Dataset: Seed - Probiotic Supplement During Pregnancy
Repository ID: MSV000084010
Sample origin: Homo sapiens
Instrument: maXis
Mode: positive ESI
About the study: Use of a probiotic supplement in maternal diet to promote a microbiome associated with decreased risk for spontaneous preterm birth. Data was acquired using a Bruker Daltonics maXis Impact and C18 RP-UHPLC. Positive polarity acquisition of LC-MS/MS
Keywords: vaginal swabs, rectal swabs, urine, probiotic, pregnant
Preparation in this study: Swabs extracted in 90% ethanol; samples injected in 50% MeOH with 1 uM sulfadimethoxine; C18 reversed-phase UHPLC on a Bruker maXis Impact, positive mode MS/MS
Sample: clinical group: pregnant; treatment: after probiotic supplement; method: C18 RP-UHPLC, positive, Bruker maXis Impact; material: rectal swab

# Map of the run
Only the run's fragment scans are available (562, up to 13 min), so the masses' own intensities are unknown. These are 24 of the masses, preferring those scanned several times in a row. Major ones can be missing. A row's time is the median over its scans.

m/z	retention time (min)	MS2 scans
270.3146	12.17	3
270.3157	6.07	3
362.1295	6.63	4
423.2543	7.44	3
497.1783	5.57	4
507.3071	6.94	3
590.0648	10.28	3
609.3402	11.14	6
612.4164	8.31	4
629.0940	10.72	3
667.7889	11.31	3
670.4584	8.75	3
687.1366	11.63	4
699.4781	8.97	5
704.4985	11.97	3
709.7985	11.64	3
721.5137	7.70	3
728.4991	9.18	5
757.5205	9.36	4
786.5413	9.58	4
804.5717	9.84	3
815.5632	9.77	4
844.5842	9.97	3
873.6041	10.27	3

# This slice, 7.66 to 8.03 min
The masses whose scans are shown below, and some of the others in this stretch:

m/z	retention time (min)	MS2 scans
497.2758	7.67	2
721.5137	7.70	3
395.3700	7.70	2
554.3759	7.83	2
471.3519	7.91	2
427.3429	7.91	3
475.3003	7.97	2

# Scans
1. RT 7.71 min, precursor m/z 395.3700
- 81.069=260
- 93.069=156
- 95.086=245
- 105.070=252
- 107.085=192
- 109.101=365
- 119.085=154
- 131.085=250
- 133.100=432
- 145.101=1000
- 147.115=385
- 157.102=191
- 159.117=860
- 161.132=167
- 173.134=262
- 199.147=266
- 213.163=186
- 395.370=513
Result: Tentative formulas, best first: C29H47+, score 0.56. Assuming C29H47+: fragment formulas: 213.163 C16H21+, 199.147 C15H19+, 161.132 C12H17+, 159.117 C12H15+, 157.102 C12H13+, 147.115 C11H15+, 145.101 C11H13+, 133.100 C10H13+, 131.085 C10H11+, 119.085 C9H11+, 109.101 C8H13+, 107.085 C8H11+, 105.070 C8H9+, 95.086 C7H11+, 93.069 C7H9+, 81.069 C6H9+.

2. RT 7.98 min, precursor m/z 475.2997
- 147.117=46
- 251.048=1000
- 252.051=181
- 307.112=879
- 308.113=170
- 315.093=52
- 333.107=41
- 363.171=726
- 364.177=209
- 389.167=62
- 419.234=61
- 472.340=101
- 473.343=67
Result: C28H44O4P+; most likely C28H43O4P as [M+H]+. No structure assigned.

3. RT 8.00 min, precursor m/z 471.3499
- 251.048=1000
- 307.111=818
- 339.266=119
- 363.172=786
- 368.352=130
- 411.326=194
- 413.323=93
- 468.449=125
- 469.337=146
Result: Tentative composition C30H47O4+. A better scan would help confirm this.

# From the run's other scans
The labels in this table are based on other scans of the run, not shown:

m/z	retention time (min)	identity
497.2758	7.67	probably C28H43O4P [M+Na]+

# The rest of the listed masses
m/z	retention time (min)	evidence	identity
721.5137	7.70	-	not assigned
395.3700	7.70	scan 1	not assigned
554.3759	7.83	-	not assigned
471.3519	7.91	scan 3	tentatively C30H47O4+
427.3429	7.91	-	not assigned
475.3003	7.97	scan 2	probably C28H43O4P [M+H]+